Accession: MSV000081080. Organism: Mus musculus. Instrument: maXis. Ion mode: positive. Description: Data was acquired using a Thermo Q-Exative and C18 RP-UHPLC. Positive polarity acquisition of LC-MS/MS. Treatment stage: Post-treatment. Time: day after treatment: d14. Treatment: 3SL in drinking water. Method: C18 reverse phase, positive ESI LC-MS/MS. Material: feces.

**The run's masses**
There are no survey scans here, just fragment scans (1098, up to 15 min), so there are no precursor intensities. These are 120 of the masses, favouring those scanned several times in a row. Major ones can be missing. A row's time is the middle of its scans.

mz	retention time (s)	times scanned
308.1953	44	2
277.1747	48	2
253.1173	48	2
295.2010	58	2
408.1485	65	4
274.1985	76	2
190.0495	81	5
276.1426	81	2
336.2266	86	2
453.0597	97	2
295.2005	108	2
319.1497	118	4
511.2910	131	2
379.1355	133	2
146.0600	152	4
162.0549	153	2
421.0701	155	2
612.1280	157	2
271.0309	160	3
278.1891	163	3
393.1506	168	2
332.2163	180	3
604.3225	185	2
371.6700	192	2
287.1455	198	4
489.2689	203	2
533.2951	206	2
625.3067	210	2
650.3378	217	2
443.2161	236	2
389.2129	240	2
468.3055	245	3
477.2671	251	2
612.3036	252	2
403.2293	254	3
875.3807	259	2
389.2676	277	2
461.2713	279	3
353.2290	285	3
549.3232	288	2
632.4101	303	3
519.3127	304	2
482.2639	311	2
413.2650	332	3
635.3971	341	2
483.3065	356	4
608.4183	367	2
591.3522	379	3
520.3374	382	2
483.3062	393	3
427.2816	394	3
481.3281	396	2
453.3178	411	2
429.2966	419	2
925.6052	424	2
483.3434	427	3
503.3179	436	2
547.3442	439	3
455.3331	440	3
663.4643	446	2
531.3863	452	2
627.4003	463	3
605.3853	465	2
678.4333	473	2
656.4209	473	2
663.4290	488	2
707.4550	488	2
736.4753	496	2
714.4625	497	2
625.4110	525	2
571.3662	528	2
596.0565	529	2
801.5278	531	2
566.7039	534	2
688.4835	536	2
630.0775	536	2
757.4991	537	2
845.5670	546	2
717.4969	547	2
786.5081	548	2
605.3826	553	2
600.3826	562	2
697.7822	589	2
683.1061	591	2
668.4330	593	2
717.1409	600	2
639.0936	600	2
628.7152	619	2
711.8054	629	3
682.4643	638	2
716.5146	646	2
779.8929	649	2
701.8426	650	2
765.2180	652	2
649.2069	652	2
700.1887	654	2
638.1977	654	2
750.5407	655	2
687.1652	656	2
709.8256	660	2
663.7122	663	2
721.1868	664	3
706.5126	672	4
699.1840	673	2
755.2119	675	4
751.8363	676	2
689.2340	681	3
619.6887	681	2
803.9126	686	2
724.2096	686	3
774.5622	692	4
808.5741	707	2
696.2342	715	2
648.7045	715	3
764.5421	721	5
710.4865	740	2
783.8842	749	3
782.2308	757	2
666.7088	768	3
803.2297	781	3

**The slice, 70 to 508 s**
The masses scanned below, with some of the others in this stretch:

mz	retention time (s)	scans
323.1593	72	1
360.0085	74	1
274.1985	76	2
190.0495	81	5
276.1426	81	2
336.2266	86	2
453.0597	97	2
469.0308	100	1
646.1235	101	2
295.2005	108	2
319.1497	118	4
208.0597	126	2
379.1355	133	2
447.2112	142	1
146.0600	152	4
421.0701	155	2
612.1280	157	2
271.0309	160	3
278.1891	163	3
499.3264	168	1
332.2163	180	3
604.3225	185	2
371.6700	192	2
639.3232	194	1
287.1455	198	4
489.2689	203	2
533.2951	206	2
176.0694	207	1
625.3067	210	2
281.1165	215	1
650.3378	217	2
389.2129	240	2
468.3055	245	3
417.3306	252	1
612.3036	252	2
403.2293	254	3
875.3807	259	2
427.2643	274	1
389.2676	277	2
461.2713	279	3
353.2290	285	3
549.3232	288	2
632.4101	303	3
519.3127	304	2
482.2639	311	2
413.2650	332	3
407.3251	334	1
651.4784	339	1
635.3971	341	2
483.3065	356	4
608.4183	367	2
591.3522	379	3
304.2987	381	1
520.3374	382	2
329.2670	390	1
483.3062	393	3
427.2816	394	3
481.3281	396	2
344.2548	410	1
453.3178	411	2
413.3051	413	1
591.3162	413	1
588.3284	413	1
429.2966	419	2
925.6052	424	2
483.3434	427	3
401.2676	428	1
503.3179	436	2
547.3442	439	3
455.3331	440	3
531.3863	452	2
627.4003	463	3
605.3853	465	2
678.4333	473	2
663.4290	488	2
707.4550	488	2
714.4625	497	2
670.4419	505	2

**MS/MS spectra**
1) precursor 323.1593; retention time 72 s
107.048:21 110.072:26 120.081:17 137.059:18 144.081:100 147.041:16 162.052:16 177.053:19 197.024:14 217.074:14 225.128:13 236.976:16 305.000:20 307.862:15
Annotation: Best ion formula, uncertain: C16H23N2O5+. A better scan would help confirm this. Some main peaks are unassigned, so the spectrum may be mixed.

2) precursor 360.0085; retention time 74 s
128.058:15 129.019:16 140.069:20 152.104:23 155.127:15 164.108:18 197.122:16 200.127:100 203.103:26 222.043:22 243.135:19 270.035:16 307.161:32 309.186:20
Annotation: No annotation.

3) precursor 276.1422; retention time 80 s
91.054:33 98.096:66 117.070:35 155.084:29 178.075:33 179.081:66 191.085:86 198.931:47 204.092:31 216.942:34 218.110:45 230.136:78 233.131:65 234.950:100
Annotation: Best ion formula, uncertain: C12H22NO6+. A better scan would help confirm this. Some main peaks are unassigned, so the spectrum may be mixed.

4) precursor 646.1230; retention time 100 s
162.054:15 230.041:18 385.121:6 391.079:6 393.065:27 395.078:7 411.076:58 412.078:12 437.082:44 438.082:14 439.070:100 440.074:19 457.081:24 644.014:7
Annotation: Candidate ion formulas, none certain: C32H24NO14+ 0.10.

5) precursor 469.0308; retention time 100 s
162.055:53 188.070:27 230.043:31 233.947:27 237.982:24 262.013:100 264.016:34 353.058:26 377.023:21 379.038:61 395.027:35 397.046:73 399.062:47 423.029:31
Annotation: Candidate ion formulas, none certain: C21H13N2O9S+ 0.08.

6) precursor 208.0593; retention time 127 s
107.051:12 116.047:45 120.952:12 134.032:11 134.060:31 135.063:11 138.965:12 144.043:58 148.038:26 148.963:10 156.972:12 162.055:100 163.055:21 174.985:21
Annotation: Best ion formula, uncertain: C10H10NO4+. Confidence 0.58.
Assigned peaks:
162.055: C9H8NO2+
148.038: C8H6NO2+
144.043: C9H6NO+
134.060: C8H8NO+

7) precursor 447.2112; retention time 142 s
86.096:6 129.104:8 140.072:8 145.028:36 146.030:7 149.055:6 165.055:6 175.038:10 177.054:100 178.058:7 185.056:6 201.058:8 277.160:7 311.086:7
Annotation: Low-mass fragments fit 140.072 C7H10NO2+, 86.096 C5H12N+.

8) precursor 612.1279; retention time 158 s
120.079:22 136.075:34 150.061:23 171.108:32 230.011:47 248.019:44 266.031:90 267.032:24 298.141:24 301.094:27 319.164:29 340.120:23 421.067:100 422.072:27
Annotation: Not annotated.

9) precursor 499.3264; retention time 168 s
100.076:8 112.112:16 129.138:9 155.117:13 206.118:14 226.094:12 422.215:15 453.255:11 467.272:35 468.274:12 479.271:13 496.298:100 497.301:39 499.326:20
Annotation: Low-mass fragments fit 129.138 C7H17N2+, 112.112 C7H14N+.

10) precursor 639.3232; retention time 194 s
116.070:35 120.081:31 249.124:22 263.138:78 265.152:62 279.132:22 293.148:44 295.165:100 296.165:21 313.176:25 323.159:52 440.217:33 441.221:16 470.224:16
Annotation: Best ion formula, uncertain: C30H47N4O11+. Confidence 0.71.
Ranked candidates for C30H46N4O11 [M+H]+:
CC(C)CC(NC(=O)C(NCC(=O)C(O)C(O)C(O)CO)C(C)O)C(=O)NC(Cc1ccccc1)C(=O)N1CCCC1C(=O)O (in silico): 11%
CCC(C)C(NC(=O)C(NCC(=O)C(O)C(O)C(O)CO)C(C)O)C(=O)NC(Cc1ccccc1)C(=O)N1CCCC1C(=O)O (in silico): 6%
other: 83%
Assigned peaks:
313.176: C15H25N2O5+
295.165: C15H23N2O4+
279.132: C14H19N2O4+
263.138: C14H19N2O3+
249.124: C13H17N2O3+
120.081: C8H10N+
116.070: C5H10NO2+

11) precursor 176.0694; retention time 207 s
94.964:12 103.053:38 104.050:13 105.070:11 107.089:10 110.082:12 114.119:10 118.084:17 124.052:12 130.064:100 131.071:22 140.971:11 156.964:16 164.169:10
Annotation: Best ion formula, uncertain: C10H10NO2+. Confidence 0.66.
Assigned peaks:
130.064: C9H8N+
105.070: C8H9+
104.050: C7H6N+
103.053: C8H7+

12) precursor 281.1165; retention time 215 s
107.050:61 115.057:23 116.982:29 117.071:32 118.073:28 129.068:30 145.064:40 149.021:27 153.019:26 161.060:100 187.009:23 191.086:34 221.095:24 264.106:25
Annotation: Best ion formula, uncertain: C18H17O3+. Some main peaks are unassigned, so the spectrum may be mixed.

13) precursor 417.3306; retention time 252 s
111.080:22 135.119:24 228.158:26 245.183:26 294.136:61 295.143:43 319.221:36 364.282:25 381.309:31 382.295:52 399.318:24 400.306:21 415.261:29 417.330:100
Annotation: Losses from the precursor: NH3 to 400.306, H2O to 399.318, H2O + NH3 to 382.295, 2 H2O to 381.309.

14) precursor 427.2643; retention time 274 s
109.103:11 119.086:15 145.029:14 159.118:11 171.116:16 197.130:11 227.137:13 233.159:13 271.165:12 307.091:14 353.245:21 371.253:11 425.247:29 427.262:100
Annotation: Low-mass fragments fit 119.086 C9H11+.

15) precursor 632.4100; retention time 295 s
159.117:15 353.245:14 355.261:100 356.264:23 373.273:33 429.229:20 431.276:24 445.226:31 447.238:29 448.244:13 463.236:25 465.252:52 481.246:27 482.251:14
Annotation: Low-mass fragments fit 159.117 C12H15+.

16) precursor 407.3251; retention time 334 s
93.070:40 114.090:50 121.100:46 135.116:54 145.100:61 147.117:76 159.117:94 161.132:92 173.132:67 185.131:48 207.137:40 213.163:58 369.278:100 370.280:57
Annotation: Low-mass fragments fit 173.132 C13H17+, 161.132 C12H17+, 159.117 C12H15+, 147.117 C11H15+, 93.070 C7H9+.

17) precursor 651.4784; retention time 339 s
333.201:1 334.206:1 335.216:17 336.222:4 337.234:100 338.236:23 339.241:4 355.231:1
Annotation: Best ion formula, uncertain: C36H68NaO8+. Another ion of the same compound would help confirm this. Confidence 0.75.
Assigned peaks:
337.234: C18H34NaO4+
335.216: C18H32NaO4+

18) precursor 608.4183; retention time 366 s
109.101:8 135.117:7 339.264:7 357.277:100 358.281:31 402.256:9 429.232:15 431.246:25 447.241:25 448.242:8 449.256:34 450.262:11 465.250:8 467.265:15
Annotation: Low-mass fragments fit 135.117 C10H15+, 109.101 C8H13+.

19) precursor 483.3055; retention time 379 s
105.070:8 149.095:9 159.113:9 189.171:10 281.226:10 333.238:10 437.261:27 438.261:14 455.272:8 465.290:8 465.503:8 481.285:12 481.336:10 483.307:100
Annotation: Losses from the precursor: C2H4 to 455.272, C2H6O to 437.261. Low-mass fragments fit 105.070 C8H9+.

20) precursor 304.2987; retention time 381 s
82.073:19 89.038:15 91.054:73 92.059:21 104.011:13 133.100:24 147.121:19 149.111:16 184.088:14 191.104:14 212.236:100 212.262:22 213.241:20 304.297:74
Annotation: Best ion formula, uncertain: C21H38N+. Some main peaks are unassigned, so the spectrum may be mixed.

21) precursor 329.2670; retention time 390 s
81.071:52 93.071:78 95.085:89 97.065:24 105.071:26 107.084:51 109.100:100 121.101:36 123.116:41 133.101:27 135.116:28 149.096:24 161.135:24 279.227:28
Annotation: C19H37O4+; most likely C19H36O4 as [M+H]+. No structure assigned. Confidence 0.79.
Assigned peaks:
149.096: C10H13O+
135.116: C10H15+
133.101: C10H13+
123.116: C9H15+
121.101: C9H13+
107.084: C8H11+
97.065: C6H9O+
95.085: C7H11+
93.071: C7H9+
81.071: C6H9+

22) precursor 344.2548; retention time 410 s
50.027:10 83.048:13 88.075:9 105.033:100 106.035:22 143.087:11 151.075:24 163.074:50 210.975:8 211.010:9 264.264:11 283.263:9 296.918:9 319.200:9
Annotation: Low-mass fragments fit 88.075 C4H10NO+.

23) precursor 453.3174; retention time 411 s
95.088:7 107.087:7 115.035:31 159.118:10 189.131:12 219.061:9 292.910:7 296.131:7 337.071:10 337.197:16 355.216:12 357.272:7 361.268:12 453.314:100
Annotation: Low-mass fragments fit 159.118 C12H15+, 107.087 C8H11+.

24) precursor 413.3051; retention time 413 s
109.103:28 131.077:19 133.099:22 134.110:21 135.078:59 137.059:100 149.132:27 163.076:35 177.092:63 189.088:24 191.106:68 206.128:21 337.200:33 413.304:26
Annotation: Ion formula C27H41O3+; adduct and structure open. Some main peaks are unassigned, so the spectrum may be mixed.

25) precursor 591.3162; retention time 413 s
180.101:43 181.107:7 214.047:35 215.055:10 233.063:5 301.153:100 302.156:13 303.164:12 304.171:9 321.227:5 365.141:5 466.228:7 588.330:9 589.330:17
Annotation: Best ion formula, uncertain: C33H43N4O6+. Confidence 0.53.
Assigned peaks:
365.141: C22H21O5+
304.171: C21H22NO+
303.164: C12H23N4O5+
301.153: C17H21N2O3+
180.101: C10H14NO2+

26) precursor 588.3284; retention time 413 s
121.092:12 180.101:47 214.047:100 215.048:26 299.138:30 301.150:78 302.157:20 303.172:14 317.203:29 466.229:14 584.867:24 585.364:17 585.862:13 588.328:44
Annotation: C34H47NNaO6+; most likely C34H47NO6 as [M+Na]+. No structure assigned. Another ion of the same compound would help confirm this. Confidence 0.77.
Assigned peaks:
588.328: C34H47NNaO6+ precursor
303.172: C20H24NaO+
302.157: C12H25NNaO6+
299.138: C20H20NaO+
214.047: C10H9NNaO3+
180.101: C10H14NO2+

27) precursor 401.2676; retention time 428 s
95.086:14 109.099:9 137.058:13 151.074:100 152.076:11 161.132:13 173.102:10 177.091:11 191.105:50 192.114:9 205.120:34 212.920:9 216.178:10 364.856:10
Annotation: C25H37O4+; most likely C25H36O4 as [M+H]+. No structure assigned. Confidence 0.74.
Ranked candidates for C25H36O4 [M+H]+:
11'-carboxy-gamma-tocotrienol, CC(=CCCC1(C)CCc2cc(O)c(C)c(C)c2O1)CCC=C(C)CCC(=O)O: 19%
CCOC(=O)C(=CCCC(C)=CCc1cc(OC)ccc1OC)CCC=C(C)C: 5%
other: 76%
Assigned peaks:
191.105: C12H15O2+
177.091: C11H13O2+
161.132: C12H17+
151.074: C9H11O2+
95.086: C7H11+

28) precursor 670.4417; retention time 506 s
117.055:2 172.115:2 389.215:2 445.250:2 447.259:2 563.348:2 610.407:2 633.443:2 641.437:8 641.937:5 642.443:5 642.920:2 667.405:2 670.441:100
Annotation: Losses from the precursor: CO to 642.443. Low-mass fragments fit 117.055 C5H9O3+.

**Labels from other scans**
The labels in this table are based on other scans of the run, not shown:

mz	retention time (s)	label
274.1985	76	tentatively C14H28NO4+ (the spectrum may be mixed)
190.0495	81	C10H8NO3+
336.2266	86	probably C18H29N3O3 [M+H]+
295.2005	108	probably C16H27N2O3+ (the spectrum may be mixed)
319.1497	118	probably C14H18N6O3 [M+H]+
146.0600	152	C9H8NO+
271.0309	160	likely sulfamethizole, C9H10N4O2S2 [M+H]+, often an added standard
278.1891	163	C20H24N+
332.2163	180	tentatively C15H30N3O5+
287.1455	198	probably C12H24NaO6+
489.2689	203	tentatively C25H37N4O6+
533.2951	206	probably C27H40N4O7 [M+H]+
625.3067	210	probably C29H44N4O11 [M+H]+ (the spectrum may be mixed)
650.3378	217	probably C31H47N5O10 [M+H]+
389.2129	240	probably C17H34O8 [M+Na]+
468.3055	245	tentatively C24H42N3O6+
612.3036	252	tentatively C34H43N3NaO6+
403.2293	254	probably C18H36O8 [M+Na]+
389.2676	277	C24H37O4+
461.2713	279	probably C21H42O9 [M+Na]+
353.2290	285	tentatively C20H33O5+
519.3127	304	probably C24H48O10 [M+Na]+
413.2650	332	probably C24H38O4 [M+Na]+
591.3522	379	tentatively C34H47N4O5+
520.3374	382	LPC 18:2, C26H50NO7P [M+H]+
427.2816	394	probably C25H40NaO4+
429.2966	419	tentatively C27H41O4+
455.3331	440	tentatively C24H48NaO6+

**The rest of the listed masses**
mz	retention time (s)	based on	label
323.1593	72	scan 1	tentatively C16H23N2O5+ (the spectrum may be mixed)
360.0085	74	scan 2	no label
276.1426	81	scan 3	tentatively C12H22NO6+ (the spectrum may be mixed)
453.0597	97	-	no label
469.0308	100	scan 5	no label
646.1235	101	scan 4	no label
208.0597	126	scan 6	tentatively C10H10NO4+
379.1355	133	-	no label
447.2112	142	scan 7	no label
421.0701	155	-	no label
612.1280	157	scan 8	no label
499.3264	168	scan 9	no label
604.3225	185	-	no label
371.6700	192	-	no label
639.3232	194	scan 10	tentatively C30H47N4O11+
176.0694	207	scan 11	tentatively C10H10NO2+
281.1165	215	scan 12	tentatively C18H17O3+ (the spectrum may be mixed)
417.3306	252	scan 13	no label
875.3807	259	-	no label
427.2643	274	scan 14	no label
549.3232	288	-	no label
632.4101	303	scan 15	no label
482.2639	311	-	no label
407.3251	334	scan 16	no label
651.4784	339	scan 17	tentatively C36H68NaO8+
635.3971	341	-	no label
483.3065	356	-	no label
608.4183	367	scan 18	no label
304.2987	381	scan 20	tentatively C21H38N+ (the spectrum may be mixed)
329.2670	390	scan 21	probably C19H36O4 [M+H]+
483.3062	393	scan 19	no label
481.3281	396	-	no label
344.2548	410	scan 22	no label
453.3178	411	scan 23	no label
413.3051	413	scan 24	probably C27H41O3+ (the spectrum may be mixed)
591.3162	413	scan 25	tentatively C33H43N4O6+
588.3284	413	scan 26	probably C34H47NO6 [M+Na]+
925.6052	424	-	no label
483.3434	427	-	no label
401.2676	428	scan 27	probably C25H36O4 [M+H]+
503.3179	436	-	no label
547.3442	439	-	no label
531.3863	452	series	likely a PEG-type polymer or detergent, one of a series 44.026 Da apart in neutral mass
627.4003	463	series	likely a PEG-type polymer or detergent, one of a series 44.026 Da apart in neutral mass
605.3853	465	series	likely a PEG-type polymer or detergent, one of a series 44.026 Da apart in neutral mass
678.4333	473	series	likely a PEG-type polymer or detergent, one of a series 44.026 Da apart in neutral mass
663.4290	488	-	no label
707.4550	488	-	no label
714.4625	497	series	likely a PEG-type polymer or detergent, one of a series 44.026 Da apart in neutral mass
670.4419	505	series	likely a PEG-type polymer or detergent, one of a series 44.026 Da apart in neutral mass